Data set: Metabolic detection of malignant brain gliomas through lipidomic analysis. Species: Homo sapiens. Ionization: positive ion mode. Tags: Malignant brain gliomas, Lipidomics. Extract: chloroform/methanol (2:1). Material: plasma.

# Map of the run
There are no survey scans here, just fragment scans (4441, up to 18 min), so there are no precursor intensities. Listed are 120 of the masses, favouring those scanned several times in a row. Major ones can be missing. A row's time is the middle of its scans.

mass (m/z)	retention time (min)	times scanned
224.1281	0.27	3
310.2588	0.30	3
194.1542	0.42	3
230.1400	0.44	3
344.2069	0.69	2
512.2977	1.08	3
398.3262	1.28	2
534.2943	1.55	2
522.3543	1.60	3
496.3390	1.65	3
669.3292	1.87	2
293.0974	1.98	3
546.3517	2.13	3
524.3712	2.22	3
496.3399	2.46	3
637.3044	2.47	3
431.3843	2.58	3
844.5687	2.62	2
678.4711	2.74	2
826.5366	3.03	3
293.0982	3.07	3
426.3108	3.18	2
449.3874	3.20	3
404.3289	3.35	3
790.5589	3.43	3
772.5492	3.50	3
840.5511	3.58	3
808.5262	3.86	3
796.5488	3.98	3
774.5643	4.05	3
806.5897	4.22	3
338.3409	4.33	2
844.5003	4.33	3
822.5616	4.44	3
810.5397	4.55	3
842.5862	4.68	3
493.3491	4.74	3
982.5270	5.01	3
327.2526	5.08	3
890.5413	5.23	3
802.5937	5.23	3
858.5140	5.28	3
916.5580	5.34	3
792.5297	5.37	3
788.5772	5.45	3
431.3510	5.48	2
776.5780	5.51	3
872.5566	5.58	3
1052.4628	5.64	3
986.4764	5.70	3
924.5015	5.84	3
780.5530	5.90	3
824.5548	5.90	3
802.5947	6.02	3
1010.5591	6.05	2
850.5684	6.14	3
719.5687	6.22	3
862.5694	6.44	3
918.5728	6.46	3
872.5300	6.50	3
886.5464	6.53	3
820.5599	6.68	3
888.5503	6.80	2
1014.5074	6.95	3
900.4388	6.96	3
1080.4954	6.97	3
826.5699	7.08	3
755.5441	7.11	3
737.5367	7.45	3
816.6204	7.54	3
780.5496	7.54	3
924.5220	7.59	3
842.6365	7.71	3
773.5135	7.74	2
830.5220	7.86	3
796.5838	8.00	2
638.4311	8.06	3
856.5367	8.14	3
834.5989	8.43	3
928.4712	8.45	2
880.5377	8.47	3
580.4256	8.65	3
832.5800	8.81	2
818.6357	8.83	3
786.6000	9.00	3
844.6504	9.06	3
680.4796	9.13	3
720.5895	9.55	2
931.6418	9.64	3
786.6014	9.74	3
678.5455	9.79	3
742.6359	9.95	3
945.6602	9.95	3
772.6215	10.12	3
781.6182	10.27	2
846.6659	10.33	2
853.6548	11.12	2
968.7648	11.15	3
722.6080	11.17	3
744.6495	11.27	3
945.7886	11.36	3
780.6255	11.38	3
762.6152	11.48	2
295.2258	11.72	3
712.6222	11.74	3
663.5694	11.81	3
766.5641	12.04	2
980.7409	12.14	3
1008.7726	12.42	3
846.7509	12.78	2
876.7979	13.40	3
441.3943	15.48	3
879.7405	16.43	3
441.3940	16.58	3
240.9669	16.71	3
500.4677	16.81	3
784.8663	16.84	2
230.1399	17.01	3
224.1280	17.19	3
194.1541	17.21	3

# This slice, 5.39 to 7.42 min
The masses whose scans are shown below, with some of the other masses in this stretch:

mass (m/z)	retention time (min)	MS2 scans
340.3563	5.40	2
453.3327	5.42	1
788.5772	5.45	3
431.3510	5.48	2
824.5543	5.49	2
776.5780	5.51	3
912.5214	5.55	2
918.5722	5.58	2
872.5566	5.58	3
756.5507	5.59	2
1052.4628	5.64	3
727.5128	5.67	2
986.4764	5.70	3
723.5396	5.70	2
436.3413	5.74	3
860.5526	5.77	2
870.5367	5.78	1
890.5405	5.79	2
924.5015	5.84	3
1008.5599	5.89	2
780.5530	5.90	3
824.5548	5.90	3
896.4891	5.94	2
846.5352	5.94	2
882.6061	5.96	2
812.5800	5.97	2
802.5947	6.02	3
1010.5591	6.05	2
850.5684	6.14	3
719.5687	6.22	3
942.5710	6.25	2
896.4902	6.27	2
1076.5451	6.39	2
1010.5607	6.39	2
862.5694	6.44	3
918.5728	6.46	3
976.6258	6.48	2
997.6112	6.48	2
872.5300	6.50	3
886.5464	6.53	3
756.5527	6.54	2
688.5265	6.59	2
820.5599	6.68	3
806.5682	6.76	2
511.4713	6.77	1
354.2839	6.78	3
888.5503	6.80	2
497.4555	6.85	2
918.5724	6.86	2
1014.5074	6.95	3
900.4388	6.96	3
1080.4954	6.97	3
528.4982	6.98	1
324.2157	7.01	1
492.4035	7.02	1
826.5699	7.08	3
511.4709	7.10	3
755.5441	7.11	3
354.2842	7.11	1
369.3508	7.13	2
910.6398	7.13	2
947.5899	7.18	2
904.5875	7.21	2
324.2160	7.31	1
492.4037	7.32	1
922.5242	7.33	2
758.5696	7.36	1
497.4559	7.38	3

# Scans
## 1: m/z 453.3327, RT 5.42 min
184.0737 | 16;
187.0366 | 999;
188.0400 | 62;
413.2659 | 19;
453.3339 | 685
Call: Ion formula C28H46NaO3+; adduct and structure open. Another ion of the same compound would help confirm this.
Peaks:
- 453.3339 C28H46NaO3+ precursor
- 187.0366 C9H8NaO3+

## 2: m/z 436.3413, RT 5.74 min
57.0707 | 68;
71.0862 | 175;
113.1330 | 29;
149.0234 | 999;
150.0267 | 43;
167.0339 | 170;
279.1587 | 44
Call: Ion C26H46NO4+, likely [M+NH4]+ of C26H42O4; structure open. Class: Benzene and substituted derivatives.
Candidates for C26H42O4 [M+NH4]+, with the chance of each:
- Dinonyl phthalate, CCCCCCCCCOC(=O)c1ccccc1C(=O)OCCCCCCCCC: 0.11
- Octyl decyl phthalate, CCCCCCCCCCOC(=O)c1ccccc1C(=O)OCCCCCCCC: 0.05
- 1-O-heptyl 2-O-undecyl benzene-1,2-dicarboxylate, CCCCCCCCCCCOC(=O)c1ccccc1C(=O)OCCCCCCC: 0.04
- bis(2-ethylheptyl) benzene-1,2-dicarboxylate, CCCCCC(CC)COC(=O)c1ccccc1C(=O)OCC(CC)CCCCC: 0.03
- something else: 0.77
Peaks:
- 279.1587 C16H23O4+ (loss of C10H23N)
- 167.0339 C8H7O4+
- 149.0234 C8H5O3+
- 71.0862 C5H11+
- 57.0707 C4H9+

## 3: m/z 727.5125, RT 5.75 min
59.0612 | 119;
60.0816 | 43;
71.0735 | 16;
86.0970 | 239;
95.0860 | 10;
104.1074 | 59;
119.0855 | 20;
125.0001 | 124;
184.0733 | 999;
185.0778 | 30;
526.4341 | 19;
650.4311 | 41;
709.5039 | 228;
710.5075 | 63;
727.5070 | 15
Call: Best ion formula, uncertain: C38H74NNaO8P+. What was isolated is the M+1 isotope of that ion.

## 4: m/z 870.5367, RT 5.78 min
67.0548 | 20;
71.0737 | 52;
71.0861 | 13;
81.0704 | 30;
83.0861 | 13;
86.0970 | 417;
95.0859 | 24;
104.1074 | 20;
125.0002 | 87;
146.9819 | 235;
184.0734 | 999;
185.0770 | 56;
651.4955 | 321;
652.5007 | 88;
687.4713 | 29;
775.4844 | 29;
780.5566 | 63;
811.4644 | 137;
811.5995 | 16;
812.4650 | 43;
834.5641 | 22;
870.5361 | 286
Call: Mass differences fit C3H9N to 811.4644. By mass alone: 86.0970 C5H12N+. No formula scored well. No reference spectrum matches.

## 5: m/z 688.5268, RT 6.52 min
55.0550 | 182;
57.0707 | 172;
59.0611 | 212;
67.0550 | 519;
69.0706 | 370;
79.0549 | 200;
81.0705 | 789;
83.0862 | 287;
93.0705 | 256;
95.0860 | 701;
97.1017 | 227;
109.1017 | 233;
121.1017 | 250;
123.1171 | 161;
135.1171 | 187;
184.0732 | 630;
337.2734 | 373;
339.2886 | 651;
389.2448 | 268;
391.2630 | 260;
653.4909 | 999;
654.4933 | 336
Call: [M+H]+ of PC O-30:2, C38H74NO7P (rule-based lipid annotation).
Peaks:
- 653.4909 C38H70O6P+ (loss of H2O + NH3)
- 391.2630 C20H40O5P+
- 389.2448 C20H38O5P+
- 339.2886 C21H39O3+
- 337.2734 C21H37O3+
- 135.1171 C10H15+
- 123.1171 C9H15+
- 121.1017 C9H13+
- 109.1017 C8H13+
- 97.1017 C7H13+
- 95.0860 C7H11+
- 93.0705 C7H9+
- 83.0862 C6H11+
- 81.0705 C6H9+
- 79.0549 C6H7+
- 69.0706 C5H9+
- 67.0550 C5H7+
- 57.0707 C4H9+
- 55.0550 C4H7+

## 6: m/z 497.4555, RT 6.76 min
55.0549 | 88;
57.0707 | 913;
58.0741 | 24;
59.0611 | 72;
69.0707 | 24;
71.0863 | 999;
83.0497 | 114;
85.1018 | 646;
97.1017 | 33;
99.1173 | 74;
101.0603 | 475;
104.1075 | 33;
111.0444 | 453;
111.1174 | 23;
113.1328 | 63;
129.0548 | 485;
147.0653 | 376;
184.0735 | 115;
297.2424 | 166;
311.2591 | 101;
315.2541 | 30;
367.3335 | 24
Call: Ion formula C31H61O4+; adduct and structure open. Class: Fatty Acyls.
Peaks:
- 311.2591 C19H35O3+ (loss of C12H26O)
- 297.2424 C18H33O3+
- 147.0653 C6H11O4+
- 129.0548 C6H9O3+
- 113.1328 C8H17+
- 111.0444 C6H7O2+
- 101.0603 C5H9O2+
- 99.1173 C7H15+
- 85.1018 C6H13+
- 83.0497 C5H7O+
- 71.0863 C5H11+
- 57.0707 C4H9+
- 55.0549 C4H7+

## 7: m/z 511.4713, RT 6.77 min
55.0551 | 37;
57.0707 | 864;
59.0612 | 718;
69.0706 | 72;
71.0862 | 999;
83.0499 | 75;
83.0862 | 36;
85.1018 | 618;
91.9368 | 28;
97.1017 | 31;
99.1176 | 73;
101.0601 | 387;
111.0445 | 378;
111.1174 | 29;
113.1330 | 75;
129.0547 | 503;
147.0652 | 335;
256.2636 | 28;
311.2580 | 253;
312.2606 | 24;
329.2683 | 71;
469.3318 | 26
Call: Ion formula C32H63O4+; adduct and structure open. Class: Fatty Acyls.
Peaks:
- 329.2683 C19H37O4+ (loss of C13H26)
- 311.2580 C19H35O3+
- 147.0652 C6H11O4+
- 129.0547 C6H9O3+
- 113.1330 C8H17+
- 111.0445 C6H7O2+
- 101.0601 C5H9O2+
- 99.1176 C7H15+
- 85.1018 C6H13+
- 83.0499 C5H7O+
- 71.0862 C5H11+
- 69.0706 C5H9+
- 57.0707 C4H9+

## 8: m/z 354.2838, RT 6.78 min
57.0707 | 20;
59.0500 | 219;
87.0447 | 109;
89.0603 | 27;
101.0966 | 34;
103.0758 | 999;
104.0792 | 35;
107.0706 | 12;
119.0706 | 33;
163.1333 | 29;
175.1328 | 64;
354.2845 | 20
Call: Ion C17H40NO6+, likely [M+NH4]+ of C17H36O6; structure open. Class: Organooxygen compounds.
Candidates for C17H36O6 [M+NH4]+, with the chance of each:
- CCCCOCCOCCOCOCCOCCOCCCC: 0.42
- something else: 0.58
Peaks:
- 354.2845 C17H40NO6+ precursor
- 175.1328 C9H19O3+
- 103.0758 C5H11O2+
- 87.0447 C4H7O2+
- 59.0500 C3H7O+

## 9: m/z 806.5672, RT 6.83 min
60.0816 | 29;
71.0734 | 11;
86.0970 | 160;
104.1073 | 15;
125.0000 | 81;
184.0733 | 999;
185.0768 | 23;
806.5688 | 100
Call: phosphatidylcholine; PC 38:6; C46H80NO8P; [M+H]+.
Peaks:
- 806.5688 C46H81NO8P+ precursor
- 125.0000 C2H6O4P+
- 86.0970 C5H12N+

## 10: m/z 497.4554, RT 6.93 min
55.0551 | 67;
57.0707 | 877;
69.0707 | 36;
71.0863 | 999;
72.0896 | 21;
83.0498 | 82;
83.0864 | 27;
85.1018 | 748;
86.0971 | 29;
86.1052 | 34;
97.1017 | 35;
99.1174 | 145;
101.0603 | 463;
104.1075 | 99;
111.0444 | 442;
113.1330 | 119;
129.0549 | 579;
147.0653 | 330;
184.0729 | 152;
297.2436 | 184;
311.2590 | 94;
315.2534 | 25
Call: Ion formula C31H61O4+; adduct and structure open. Class: Fatty Acyls.
Peaks:
- 311.2590 C19H35O3+ (loss of C12H26O)
- 297.2436 C18H33O3+
- 147.0653 C6H11O4+
- 129.0549 C6H9O3+
- 113.1330 C8H17+
- 111.0444 C6H7O2+
- 101.0603 C5H9O2+
- 99.1174 C7H15+
- 85.1018 C6H13+
- 83.0498 C5H7O+
- 71.0863 C5H11+
- 57.0707 C4H9+
- 55.0551 C4H7+

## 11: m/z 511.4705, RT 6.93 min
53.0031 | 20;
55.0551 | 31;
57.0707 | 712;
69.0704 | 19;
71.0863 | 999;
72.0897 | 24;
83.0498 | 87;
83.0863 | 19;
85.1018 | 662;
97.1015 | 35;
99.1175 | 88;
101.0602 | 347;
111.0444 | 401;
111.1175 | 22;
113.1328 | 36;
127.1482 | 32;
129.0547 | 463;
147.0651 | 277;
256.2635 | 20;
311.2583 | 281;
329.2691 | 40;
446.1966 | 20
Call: Ion formula C32H63O4+; adduct and structure open. Class: Fatty Acyls.
Peaks:
- 329.2691 C19H37O4+ (loss of C13H26)
- 311.2583 C19H35O3+
- 147.0651 C6H11O4+
- 129.0547 C6H9O3+
- 111.0444 C6H7O2+
- 101.0602 C5H9O2+
- 99.1175 C7H15+
- 85.1018 C6H13+
- 83.0498 C5H7O+
- 71.0863 C5H11+
- 57.0707 C4H9+

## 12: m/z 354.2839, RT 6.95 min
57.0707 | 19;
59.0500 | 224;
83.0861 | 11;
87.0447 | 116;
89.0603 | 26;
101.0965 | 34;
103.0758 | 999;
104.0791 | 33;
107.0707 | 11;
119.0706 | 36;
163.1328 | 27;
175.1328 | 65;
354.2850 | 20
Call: Ion C17H40NO6+, likely [M+NH4]+ of C17H36O6; structure open. Class: Organooxygen compounds.
Candidates for C17H36O6 [M+NH4]+, with the chance of each:
- CCCCOCCOCCOCOCCOCCOCCCC: 0.42
- something else: 0.58
Peaks:
- 354.2850 C17H40NO6+ precursor
- 175.1328 C9H19O3+
- 103.0758 C5H11O2+
- 87.0447 C4H7O2+
- 59.0500 C3H7O+

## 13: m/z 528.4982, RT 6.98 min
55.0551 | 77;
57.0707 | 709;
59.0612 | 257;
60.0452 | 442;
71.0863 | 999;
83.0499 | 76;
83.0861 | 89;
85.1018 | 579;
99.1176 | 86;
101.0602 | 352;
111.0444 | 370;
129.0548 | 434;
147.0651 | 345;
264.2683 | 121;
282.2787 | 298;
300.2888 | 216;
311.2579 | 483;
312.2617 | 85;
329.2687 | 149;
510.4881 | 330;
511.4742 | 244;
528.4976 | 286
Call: Ion formula C32H66NO4+; adduct and structure open. Class: Fatty Acyls.
Peaks:
- 528.4976 C32H66NO4+ precursor
- 511.4742 C32H63O4+ (loss of NH3)
- 510.4881 C32H64NO3+ (loss of H2O)
- 329.2687 C19H37O4+ (loss of C13H29N)
- 300.2888 C18H38NO2+
- 282.2787 C18H36NO+
- 264.2683 C18H34N+
- 147.0651 C6H11O4+
- 129.0548 C6H9O3+
- 111.0444 C6H7O2+
- 101.0602 C5H9O2+
- 99.1176 C7H15+
- 85.1018 C6H13+
- 83.0861 C6H11+
- 83.0499 C5H7O+
- 71.0863 C5H11+
- 57.0707 C4H9+
- 55.0551 C4H7+

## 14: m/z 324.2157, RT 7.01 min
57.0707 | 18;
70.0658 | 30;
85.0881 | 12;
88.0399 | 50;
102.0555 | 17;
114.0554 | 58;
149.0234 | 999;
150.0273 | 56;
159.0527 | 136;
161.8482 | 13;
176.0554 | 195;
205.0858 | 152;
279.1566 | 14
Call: Ion C18H30NO4+, likely [M+NH4]+ of C18H26O4; structure open. Class: Benzene and substituted derivatives.
Peaks:
- 149.0234 C8H5O3+

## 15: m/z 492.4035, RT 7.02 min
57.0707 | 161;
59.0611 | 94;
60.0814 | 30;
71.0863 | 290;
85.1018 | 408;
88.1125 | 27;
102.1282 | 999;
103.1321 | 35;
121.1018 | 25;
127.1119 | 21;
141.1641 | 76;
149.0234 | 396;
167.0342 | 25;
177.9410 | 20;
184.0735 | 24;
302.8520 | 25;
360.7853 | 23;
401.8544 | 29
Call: Ion formula C30H54NO4+; adduct and structure open. Class: Benzene and substituted derivatives.
Peaks:
- 149.0234 C8H5O3+
- 141.1641 C10H21+
- 85.1018 C6H13+
- 71.0863 C5H11+
- 57.0707 C4H9+

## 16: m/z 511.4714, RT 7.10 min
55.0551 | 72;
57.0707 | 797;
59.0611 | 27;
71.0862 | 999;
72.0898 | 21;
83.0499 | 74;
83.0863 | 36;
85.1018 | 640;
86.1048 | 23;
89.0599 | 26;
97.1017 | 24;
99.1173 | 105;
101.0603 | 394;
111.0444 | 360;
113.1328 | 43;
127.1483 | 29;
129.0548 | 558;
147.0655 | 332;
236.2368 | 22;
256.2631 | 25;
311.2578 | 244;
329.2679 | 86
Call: Ion formula C32H63O4+; adduct and structure open. Class: Fatty Acyls.
Peaks:
- 329.2679 C19H37O4+ (loss of C13H26)
- 311.2578 C19H35O3+
- 147.0655 C6H11O4+
- 129.0548 C6H9O3+
- 113.1328 C8H17+
- 111.0444 C6H7O2+
- 101.0603 C5H9O2+
- 99.1173 C7H15+
- 85.1018 C6H13+
- 83.0499 C5H7O+
- 71.0862 C5H11+
- 57.0707 C4H9+
- 55.0551 C4H7+

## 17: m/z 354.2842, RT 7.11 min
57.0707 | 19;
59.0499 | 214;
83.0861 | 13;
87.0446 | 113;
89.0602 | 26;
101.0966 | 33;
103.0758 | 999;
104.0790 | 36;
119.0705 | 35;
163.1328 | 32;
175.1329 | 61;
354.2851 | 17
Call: Ion C17H40NO6+, likely [M+NH4]+ of C17H36O6; structure open. Class: Organooxygen compounds.
Candidates for C17H36O6 [M+NH4]+, with the chance of each:
- CCCCOCCOCCOCOCCOCCOCCCC: 0.42
- something else: 0.58
Peaks:
- 354.2851 C17H40NO6+ precursor
- 175.1329 C9H19O3+
- 103.0758 C5H11O2+
- 87.0446 C4H7O2+
- 59.0499 C3H7O+

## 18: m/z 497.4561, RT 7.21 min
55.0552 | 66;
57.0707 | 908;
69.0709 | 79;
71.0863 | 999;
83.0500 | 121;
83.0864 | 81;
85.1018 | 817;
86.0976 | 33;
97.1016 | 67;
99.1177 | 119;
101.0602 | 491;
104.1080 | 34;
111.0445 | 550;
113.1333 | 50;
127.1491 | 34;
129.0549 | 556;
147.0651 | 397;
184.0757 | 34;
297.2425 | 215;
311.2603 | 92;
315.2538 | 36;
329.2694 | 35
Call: Ion formula C31H61O4+; adduct and structure open. Class: Fatty Acyls.
Peaks:
- 311.2603 C19H35O3+ (loss of C12H26O)
- 297.2425 C18H33O3+
- 147.0651 C6H11O4+
- 129.0549 C6H9O3+
- 113.1333 C8H17+
- 111.0445 C6H7O2+
- 101.0602 C5H9O2+
- 99.1177 C7H15+
- 97.1016 C7H13+
- 85.1018 C6H13+
- 83.0864 C6H11+
- 83.0500 C5H7O+
- 71.0863 C5H11+
- 69.0709 C5H9+
- 57.0707 C4H9+
- 55.0552 C4H7+

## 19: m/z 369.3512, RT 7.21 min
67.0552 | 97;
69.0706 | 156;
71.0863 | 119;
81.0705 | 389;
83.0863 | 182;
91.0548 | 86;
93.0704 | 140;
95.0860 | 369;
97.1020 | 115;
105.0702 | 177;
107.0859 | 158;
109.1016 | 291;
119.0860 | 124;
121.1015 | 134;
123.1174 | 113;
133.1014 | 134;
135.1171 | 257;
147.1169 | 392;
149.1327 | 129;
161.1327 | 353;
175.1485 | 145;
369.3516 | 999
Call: Ion formula C27H45+; adduct and structure open. Class: Steroids and steroid derivatives. Possibly formed in the source.
Peaks:
- 369.3516 C27H45+ precursor
- 175.1485 C13H19+ (loss of C14H26)
- 161.1327 C12H17+
- 149.1327 C11H17+
- 147.1169 C11H15+
- 135.1171 C10H15+
- 133.1014 C10H13+
- 123.1174 C9H15+
- 121.1015 C9H13+
- 119.0860 C9H11+
- 109.1016 C8H13+
- 107.0859 C8H11+
- 105.0702 C8H9+
- 97.1020 C7H13+
- 95.0860 C7H11+
- 93.0704 C7H9+
- 91.0548 C7H7+
- 83.0863 C6H11+
- 81.0705 C6H9+
- 71.0863 C5H11+
- 69.0706 C5H9+
- 67.0552 C5H7+

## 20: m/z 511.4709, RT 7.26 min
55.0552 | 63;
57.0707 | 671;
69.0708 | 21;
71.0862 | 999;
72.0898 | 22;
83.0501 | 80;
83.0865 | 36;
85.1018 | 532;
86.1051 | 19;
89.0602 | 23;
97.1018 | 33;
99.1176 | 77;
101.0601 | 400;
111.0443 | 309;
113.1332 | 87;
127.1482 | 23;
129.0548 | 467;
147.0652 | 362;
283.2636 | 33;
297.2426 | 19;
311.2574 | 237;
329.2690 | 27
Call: Ion formula C32H63O4+; adduct and structure open. Class: Fatty Acyls.
Peaks:
- 311.2574 C19H35O3+
- 147.0652 C6H11O4+
- 129.0548 C6H9O3+
- 113.1332 C8H17+
- 111.0443 C6H7O2+
- 101.0601 C5H9O2+
- 99.1176 C7H15+
- 85.1018 C6H13+
- 83.0501 C5H7O+
- 71.0862 C5H11+
- 57.0707 C4H9+
- 55.0552 C4H7+

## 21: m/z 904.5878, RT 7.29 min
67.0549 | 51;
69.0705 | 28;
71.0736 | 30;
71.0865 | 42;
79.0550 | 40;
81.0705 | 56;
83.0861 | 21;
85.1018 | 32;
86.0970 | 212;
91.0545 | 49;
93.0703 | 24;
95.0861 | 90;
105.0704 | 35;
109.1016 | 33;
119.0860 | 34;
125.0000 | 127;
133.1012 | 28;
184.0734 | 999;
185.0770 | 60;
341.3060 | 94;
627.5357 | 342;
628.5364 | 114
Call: Best ion formula, uncertain: C47H87NO13P+. Another ion of the same compound would help confirm this.
Peaks:
- 627.5357 C41H71O4+
- 341.3060 C21H41O3+
- 125.0000 C2H6O4P+
- 95.0861 C7H11+
- 91.0545 C7H7+
- 81.0705 C6H9+
- 71.0865 C5H11+
- 67.0549 C5H7+

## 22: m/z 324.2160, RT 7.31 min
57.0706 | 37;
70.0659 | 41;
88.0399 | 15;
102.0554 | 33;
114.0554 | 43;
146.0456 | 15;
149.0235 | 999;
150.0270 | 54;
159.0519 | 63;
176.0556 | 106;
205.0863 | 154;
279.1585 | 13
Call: Ion C18H30NO4+, likely [M+NH4]+ of C18H26O4; structure open. Class: Benzene and substituted derivatives.
Peaks:
- 149.0235 C8H5O3+

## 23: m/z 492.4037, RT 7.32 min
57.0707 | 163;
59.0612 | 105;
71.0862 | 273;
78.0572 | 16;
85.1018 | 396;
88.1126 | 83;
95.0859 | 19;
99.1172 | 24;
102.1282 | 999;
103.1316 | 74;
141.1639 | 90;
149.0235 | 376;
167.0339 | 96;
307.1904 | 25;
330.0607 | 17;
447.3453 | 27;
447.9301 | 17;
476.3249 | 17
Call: Ion formula C30H54NO4+; adduct and structure open. Class: Benzene and substituted derivatives.
Peaks:
- 167.0339 C8H7O4+
- 149.0235 C8H5O3+
- 141.1639 C10H21+
- 85.1018 C6H13+
- 71.0862 C5H11+
- 57.0707 C4H9+

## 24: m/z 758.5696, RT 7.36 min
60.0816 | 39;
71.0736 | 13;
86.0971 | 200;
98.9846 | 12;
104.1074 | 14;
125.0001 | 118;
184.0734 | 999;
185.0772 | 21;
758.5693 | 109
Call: [M+H]+ of PC 34:2, C42H80NO8P (rule-based lipid annotation).
Peaks:
- 758.5693 C42H81NO8P+ precursor
- 125.0001 C2H6O4P+
- 86.0971 C5H12N+

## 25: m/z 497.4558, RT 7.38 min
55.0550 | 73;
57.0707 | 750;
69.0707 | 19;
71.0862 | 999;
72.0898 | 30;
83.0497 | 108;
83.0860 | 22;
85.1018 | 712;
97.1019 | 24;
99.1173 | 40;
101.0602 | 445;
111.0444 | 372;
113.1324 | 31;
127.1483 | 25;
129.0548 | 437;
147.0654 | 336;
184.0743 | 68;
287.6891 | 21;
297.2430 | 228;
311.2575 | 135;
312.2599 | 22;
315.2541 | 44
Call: Ion formula C31H61O4+; adduct and structure open. Class: Fatty Acyls.
Peaks:
- 315.2541 C18H35O4+ (loss of C13H26)
- 311.2575 C19H35O3+ (loss of C12H26O)
- 297.2430 C18H33O3+
- 147.0654 C6H11O4+
- 129.0548 C6H9O3+
- 111.0444 C6H7O2+
- 101.0602 C5H9O2+
- 85.1018 C6H13+
- 83.0497 C5H7O+
- 71.0862 C5H11+
- 57.0707 C4H9+
- 55.0550 C4H7+

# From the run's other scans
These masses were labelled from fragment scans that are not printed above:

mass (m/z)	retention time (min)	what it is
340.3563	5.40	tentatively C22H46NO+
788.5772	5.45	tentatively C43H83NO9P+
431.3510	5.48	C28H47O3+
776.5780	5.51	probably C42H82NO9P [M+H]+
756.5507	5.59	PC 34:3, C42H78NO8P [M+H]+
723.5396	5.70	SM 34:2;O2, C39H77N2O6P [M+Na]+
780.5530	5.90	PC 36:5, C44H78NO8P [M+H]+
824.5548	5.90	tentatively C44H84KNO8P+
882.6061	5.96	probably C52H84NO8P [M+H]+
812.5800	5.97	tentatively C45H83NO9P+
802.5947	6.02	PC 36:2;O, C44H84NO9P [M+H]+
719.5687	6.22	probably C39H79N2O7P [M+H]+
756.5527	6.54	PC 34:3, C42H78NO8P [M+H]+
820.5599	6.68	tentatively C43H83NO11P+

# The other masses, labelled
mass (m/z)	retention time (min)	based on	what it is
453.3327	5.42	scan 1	probably C28H46NaO3+
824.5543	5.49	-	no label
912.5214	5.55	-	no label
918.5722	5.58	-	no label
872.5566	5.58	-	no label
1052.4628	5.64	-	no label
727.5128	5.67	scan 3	perhaps an isotope peak of C38H74NNaO8P+
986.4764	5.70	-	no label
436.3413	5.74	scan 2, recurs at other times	probably C26H42O4 [M+NH4]+ (perhaps background, or a peak's tail)
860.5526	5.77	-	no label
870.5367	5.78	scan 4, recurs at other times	no label (perhaps background, or a peak's tail)
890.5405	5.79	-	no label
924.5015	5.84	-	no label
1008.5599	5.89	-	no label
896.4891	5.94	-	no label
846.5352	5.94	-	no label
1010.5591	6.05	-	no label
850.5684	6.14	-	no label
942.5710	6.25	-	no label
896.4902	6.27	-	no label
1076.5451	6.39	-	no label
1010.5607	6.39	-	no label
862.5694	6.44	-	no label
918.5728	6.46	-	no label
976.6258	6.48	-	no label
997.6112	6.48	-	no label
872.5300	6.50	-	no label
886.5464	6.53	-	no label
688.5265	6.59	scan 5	PC O-30:2, C38H74NO7P [M+H]+
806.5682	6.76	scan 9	PC 38:6, C46H80NO8P [M+H]+
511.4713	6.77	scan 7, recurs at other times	C32H63O4+ (perhaps background, or a peak's tail)
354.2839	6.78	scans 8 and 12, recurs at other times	probably C17H36O6 [M+NH4]+ (perhaps background, or a peak's tail)
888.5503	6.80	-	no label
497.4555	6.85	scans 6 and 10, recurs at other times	C31H61O4+ (perhaps background, or a peak's tail)
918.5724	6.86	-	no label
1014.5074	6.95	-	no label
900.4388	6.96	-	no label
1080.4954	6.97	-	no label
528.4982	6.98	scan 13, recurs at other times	C32H66NO4+ (perhaps background, or a peak's tail)
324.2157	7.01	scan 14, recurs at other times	probably C18H26O4 [M+NH4]+ (perhaps background, or a peak's tail)
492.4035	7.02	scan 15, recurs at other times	C30H54NO4+ (perhaps background, or a peak's tail)
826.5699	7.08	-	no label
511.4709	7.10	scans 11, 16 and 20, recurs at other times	C32H63O4+ (perhaps background, or a peak's tail)
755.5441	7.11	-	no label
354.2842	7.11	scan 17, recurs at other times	probably C17H36O6 [M+NH4]+ (perhaps background, or a peak's tail)
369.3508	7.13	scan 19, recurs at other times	C27H45+ (perhaps background, or a peak's tail)
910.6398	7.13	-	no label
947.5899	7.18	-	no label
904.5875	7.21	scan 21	tentatively C47H87NO13P+
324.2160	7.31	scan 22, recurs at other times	probably C18H26O4 [M+NH4]+ (perhaps background, or a peak's tail)
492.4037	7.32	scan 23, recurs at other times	C30H54NO4+ (perhaps background, or a peak's tail)
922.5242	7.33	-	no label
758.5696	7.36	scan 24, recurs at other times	PC 34:2, C42H80NO8P [M+H]+ (perhaps background, or a peak's tail)
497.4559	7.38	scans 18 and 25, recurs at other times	C31H61O4+ (perhaps background, or a peak's tail)